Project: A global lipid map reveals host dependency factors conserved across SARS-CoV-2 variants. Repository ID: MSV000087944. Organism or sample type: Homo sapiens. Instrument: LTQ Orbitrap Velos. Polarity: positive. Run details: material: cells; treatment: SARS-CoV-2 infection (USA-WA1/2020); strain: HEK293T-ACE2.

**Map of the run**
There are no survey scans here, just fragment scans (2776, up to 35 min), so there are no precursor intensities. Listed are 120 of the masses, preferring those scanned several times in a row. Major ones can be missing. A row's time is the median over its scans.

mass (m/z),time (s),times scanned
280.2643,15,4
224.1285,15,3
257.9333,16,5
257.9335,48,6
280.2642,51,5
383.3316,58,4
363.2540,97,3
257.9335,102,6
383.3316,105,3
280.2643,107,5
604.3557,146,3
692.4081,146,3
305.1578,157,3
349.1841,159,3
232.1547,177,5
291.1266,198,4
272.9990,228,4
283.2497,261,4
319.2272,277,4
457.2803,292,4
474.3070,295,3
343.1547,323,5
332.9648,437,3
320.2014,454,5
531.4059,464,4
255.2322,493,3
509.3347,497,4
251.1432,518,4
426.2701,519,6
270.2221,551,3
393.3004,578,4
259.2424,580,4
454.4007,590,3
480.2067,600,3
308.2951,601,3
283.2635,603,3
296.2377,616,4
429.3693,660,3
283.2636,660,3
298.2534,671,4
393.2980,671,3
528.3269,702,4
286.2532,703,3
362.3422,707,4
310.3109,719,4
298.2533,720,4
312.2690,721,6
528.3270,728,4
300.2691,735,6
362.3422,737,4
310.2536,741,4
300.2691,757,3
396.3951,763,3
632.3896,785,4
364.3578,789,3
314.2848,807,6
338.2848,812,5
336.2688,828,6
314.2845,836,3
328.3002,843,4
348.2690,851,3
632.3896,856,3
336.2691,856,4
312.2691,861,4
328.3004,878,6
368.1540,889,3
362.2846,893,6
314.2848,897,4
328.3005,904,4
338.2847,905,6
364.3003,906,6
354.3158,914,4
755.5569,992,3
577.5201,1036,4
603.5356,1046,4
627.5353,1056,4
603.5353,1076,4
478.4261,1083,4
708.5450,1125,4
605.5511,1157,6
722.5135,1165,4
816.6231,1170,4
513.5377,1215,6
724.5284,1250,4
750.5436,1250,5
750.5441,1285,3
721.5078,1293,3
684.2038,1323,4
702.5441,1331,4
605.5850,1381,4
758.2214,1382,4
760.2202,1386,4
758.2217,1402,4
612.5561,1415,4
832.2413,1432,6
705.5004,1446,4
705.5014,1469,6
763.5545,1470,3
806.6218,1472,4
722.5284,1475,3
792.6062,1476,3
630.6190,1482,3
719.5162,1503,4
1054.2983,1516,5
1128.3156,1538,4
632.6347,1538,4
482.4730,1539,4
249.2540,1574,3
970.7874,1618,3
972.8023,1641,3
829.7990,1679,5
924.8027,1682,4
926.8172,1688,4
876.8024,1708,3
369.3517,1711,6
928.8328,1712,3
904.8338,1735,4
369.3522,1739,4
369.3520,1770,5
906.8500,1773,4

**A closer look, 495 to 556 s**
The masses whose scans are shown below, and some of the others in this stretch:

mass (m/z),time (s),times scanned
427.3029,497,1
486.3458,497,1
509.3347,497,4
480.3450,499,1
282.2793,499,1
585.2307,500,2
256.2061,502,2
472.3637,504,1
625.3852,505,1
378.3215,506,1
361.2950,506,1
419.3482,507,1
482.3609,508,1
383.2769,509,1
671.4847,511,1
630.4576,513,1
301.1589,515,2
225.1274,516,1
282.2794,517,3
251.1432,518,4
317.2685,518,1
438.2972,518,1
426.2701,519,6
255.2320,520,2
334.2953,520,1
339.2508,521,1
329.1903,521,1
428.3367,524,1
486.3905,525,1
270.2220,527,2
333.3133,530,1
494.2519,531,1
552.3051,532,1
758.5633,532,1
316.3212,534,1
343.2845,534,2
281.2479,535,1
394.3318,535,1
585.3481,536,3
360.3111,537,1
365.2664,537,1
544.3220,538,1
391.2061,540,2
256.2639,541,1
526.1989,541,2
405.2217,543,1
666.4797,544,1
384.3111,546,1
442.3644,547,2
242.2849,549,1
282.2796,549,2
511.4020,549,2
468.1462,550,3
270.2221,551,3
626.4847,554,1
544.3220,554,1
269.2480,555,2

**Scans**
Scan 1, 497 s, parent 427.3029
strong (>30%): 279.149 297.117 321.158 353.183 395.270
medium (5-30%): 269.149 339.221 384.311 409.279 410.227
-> Tentative composition C22H44NaO6+. Another ion of the same compound would help confirm this. Some main peaks are unassigned, so the spectrum may be mixed.

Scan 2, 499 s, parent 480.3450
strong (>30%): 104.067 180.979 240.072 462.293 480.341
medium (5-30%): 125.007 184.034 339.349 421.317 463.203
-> Tentative composition C24H51NO6P+. This scan alone may not settle the call.

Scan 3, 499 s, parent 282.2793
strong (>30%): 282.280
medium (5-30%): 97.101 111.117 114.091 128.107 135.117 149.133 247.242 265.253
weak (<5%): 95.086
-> [M+H]+ of FA 18:1 amide, C18H35NO; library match, given at the level the spectrum supports. The chain is known only by its carbons and double bonds.
Fragment ions: 282.280: precursor; 265.253: C18H33O+ loss of NH3; 247.242: C18H31+ loss of H2O + NH3; 149.133: C11H17+; 135.117: C10H15+; 128.107: C7H14NO+; 114.091: C6H12NO+; 111.117: C8H15+; 97.101: C7H13+; 95.086: C7H11+

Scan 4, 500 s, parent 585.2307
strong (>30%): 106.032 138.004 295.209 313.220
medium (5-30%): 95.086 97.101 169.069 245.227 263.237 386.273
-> Formula candidates: C27H41N2O8S2+, score 0.67. Under C27H41N2O8S2+: peaks explained: 313.220 C18H33O2S+, 295.209 C18H31OS+, 263.237 C18H31O+, 245.227 C18H29+, 169.069 C9H13OS+, 106.032 C3H8NOS+, 97.101 C7H13+, 95.086 C7H11+.

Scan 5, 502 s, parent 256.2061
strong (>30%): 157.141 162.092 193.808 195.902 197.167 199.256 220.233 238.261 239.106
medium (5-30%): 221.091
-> Unknown.

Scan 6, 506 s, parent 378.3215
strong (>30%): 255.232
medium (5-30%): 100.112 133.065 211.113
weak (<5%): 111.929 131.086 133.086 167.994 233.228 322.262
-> Formula candidates: C20H44NO5+, score 0.12. Low-mass fragments fit 100.112 C6H14N+.

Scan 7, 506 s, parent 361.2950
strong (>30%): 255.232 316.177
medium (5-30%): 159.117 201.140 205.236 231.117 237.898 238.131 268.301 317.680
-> Tentatively 2-[2-(2-hydroxyethoxy)ethoxy]ethyl tetradecanoate, CCCCCCCCCCCCCC(=O)OCCOCCOCCO or a related isomer (C20H40O5, [M+H]+). This scan alone may not settle the call.
Fragment ions: 255.232: C16H31O2+; 159.117: C12H15+

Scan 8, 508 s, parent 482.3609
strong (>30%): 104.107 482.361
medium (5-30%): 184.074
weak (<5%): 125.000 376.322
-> Likely the lipid LPC O-16:0 (C24H52NO6P, [M+H]+).
Fragment ions: 482.361: precursor; 184.074: C5H15NO4P+; 104.107: C5H14NO+

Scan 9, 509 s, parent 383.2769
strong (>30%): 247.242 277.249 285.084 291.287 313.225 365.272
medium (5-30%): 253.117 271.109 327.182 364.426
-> Comes out with scan 7, and together they fit one molecule, C20H40O5, as [M+H]+ there and [M+Na]+ here. The ion is then C20H40NaO5+.

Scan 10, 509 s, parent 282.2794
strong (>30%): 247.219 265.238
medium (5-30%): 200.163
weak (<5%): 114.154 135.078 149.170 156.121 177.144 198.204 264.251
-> Tentative composition C18H36NO+.

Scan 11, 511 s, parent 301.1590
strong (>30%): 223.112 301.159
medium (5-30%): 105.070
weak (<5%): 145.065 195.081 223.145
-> The ion is C22H21O+.
Fragment ions: 301.159: precursor; 223.112: C16H15O+ loss of C6H6; 145.065: C10H9O+; 105.070: C8H9+

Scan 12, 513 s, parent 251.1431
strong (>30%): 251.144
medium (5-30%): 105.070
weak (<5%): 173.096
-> The ion is C18H19O+.
Fragment ions: 251.144: precursor; 173.096: C12H13O+ loss of C6H6; 105.070: C8H9+

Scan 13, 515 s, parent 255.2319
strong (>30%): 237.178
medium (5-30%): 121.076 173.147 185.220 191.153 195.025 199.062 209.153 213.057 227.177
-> The ion is C16H31O2+. This scan alone may not settle the call. Some main peaks are unassigned, so the spectrum may be mixed.

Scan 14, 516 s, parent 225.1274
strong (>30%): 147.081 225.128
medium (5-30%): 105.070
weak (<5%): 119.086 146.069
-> Likely formula C16H16O ([M+H]+, ion C16H17O+).
Fragment ions: 225.128: precursor; 147.081: C10H11O+ loss of C6H6; 105.070: C8H9+

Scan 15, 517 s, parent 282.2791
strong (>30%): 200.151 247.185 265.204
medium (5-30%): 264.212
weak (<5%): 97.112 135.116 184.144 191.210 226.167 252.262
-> Tentative composition C18H36NO+. This scan alone may not settle the call. Some main peaks are unassigned, so the spectrum may be mixed.

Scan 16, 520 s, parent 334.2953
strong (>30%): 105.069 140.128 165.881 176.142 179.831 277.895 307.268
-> Tentative composition C18H40NO4+. Another ion of the same compound would help confirm this.

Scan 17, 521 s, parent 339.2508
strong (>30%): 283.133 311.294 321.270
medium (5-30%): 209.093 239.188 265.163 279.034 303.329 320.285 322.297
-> The ion is C18H36NaO4+. Another ion of the same compound would help confirm this. Some main peaks are unassigned, so the spectrum may be mixed.

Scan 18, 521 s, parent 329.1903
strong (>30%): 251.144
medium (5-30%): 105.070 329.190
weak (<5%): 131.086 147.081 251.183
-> Tentative composition C24H25O+.
Fragment ions: 329.190: precursor; 251.144: C18H19O+ loss of C6H6; 105.070: C8H9+

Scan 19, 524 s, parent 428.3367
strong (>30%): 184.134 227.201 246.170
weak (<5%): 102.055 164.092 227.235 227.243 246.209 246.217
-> Formula candidates: C24H46NO5+, score 0.60. Under C24H46NO5+: fragments: 246.170 C12H24NO4+, 227.201 C14H27O2+, 184.134 C10H18NO2+, 102.055 C4H8NO2+.

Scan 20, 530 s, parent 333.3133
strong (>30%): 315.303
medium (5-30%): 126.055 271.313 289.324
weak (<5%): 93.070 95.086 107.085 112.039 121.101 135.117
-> Formula candidates: C21H42NaO+, score 0.22. Neutral losses: H2O to 315.303. Low-mass fragments fit 126.055 C6H8NO2+.

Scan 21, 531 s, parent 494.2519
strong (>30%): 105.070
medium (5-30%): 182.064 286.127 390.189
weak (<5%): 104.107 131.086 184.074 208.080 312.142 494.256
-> Low-mass fragments fit 105.070 C8H9+.

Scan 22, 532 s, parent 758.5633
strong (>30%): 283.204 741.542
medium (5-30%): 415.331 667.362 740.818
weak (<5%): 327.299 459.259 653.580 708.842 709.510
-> The ion is C38H80NO13+. This scan alone may not settle the call.

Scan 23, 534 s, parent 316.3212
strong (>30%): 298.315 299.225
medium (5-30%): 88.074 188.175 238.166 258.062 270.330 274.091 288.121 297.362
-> Tentative composition C19H42NO2+. Some main peaks are unassigned, so the spectrum may be mixed.

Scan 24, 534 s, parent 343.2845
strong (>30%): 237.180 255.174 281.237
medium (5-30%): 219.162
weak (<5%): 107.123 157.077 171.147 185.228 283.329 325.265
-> The ion is C20H39O4+. This scan alone may not settle the call. Some main peaks are unassigned, so the spectrum may be mixed.

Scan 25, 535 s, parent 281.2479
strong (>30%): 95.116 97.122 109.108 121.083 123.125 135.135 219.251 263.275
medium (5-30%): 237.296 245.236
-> Tentative composition C18H33O2+. Some main peaks are unassigned, so the spectrum may be mixed.

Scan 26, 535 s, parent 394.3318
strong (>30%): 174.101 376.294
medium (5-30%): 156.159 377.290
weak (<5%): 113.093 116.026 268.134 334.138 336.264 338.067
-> Tentative composition C24H44NO3+. This scan alone may not settle the call.

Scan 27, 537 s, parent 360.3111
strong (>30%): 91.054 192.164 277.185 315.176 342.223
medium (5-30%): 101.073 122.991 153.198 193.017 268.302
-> Tentative composition C20H42NO4+. Another ion of the same compound would help confirm this.

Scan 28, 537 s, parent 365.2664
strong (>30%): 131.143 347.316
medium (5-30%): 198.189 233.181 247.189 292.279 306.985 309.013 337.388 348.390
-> Low-mass fragments fit 131.143 C8H19O+.

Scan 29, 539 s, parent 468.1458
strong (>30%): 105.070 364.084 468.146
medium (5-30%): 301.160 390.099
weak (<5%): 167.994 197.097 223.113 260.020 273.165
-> Tentative composition C29H26NOS2+.
Fragment ions: 468.146: precursor; 390.099: C23H20NOS2+ loss of C6H6; 364.084: C21H18NOS2+; 301.160: C22H21O+; 167.994: C7H6NS2+; 105.070: C8H9+

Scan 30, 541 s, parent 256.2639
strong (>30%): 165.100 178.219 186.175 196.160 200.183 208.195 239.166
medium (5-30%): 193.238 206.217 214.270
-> Tentative composition C16H34NO+. Some main peaks are unassigned, so the spectrum may be mixed.

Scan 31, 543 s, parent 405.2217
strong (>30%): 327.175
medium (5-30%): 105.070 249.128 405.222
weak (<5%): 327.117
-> Tentative composition C30H29O+.
Fragment ions: 405.222: precursor; 327.175: C24H23O+ loss of C6H6; 249.128: C18H17O+; 105.070: C8H9+

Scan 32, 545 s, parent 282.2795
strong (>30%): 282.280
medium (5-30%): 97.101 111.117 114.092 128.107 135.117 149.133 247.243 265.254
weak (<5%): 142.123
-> Lipid FA 18:1 amide (C18H35NO, [M+H]+), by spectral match.
Fragment ions: 282.280: precursor; 265.254: C18H33O+ loss of NH3; 247.243: C18H31+ loss of H2O + NH3; 149.133: C11H17+; 142.123: C8H16NO+; 135.117: C10H15+; 128.107: C7H14NO+; 114.092: C6H12NO+; 111.117: C8H15+; 97.101: C7H13+

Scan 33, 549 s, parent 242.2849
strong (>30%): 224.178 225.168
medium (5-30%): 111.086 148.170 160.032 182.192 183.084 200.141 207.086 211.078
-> Tentative composition C16H36N+. Some main peaks are unassigned, so the spectrum may be mixed.

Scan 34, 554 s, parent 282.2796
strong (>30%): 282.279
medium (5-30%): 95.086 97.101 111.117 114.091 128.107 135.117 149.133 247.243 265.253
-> FA 18:1 amide, C18H35NO, [M+H]+ (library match). Belongs to fatty acid amide.
Fragment ions: 282.279: precursor; 265.253: C18H33O+ loss of NH3; 247.243: C18H31+ loss of H2O + NH3; 149.133: C11H17+; 135.117: C10H15+; 128.107: C7H14NO+; 114.091: C6H12NO+; 111.117: C8H15+; 97.101: C7H13+; 95.086: C7H11+

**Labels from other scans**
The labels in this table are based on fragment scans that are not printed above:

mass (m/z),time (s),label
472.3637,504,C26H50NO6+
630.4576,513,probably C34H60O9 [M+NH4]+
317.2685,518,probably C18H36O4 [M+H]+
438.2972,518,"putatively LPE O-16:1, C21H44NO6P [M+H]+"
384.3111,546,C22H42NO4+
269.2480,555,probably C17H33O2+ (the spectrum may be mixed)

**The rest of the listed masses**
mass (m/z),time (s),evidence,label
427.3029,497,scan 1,tentatively C22H44NaO6+ (the spectrum may be mixed)
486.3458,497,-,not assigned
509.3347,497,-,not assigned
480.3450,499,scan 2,tentatively C24H51NO6P+
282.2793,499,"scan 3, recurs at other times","putatively FA 18:1 amide, C18H35NO [M+H]+, usually a lab contaminant (perhaps background, or a peak's tail)"
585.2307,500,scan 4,not assigned
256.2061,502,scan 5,not assigned
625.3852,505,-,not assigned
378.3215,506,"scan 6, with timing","probably [M+NH4]+ of the molecule that gives 361.2950 (C20H40O5), usually a lab contaminant"
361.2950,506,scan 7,"tentatively 2-[2-(2-hydroxyethoxy)ethoxy]ethyl tetradecanoate or an isomer, C20H40O5 [M+H]+, usually a lab contaminant"
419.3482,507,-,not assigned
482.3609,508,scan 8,"likely LPC O-16:0, C24H52NO6P [M+H]+"
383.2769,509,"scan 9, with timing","probably [M+Na]+ of the molecule that gives 361.2950 (C20H40O5), usually a lab contaminant"
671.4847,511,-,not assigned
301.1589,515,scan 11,C22H21O+
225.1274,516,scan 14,probably C16H16O [M+H]+
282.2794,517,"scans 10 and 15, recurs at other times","tentatively C18H36NO+ (perhaps background, or a peak's tail)"
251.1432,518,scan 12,C18H19O+
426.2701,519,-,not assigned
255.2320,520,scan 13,probably C16H31O2+ (the spectrum may be mixed)
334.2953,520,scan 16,tentatively C18H40NO4+
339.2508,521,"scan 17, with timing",probably [M+Na]+ of the molecule that gives 317.2685 (C18H36O4)
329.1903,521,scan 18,tentatively C24H25O+
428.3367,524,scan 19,not assigned
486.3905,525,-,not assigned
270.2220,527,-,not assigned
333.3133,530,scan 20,not assigned
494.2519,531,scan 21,not assigned
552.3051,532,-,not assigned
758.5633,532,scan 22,probably C38H80NO13+
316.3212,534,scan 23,tentatively C19H42NO2+ (the spectrum may be mixed)
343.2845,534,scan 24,probably C20H39O4+ (the spectrum may be mixed)
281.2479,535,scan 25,tentatively C18H33O2+ (the spectrum may be mixed)
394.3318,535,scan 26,tentatively C24H44NO3+
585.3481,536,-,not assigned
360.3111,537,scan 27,tentatively C20H42NO4+
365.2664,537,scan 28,not assigned
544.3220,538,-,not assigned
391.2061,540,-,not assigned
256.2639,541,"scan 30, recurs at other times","tentatively C16H34NO+ (the spectrum may be mixed) (perhaps background, or a peak's tail)"
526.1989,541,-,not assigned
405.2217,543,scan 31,tentatively C30H29O+
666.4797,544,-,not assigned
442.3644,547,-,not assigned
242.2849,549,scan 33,tentatively C16H36N+ (the spectrum may be mixed)
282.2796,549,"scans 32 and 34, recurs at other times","putatively FA 18:1 amide, C18H35NO [M+H]+, usually a lab contaminant (perhaps background, or a peak's tail)"
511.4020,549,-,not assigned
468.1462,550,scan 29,tentatively C29H26NOS2+
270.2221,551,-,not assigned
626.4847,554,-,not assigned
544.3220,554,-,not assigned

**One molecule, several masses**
- At 506 s, 3 masses probably come from one molecule, tentatively 2-[2-(2-hydroxyethoxy)ethoxy]ethyl tetradecanoate or an isomer (C20H40O5), usually a lab contaminant: 361.2950 [M+H]+, 383.2769 [M+Na]+ and 378.3215 [M+NH4]+.
- At 518 s, 2 masses probably come from one molecule, C18H36O4: 317.2685 [M+H]+ and 339.2508 [M+Na]+.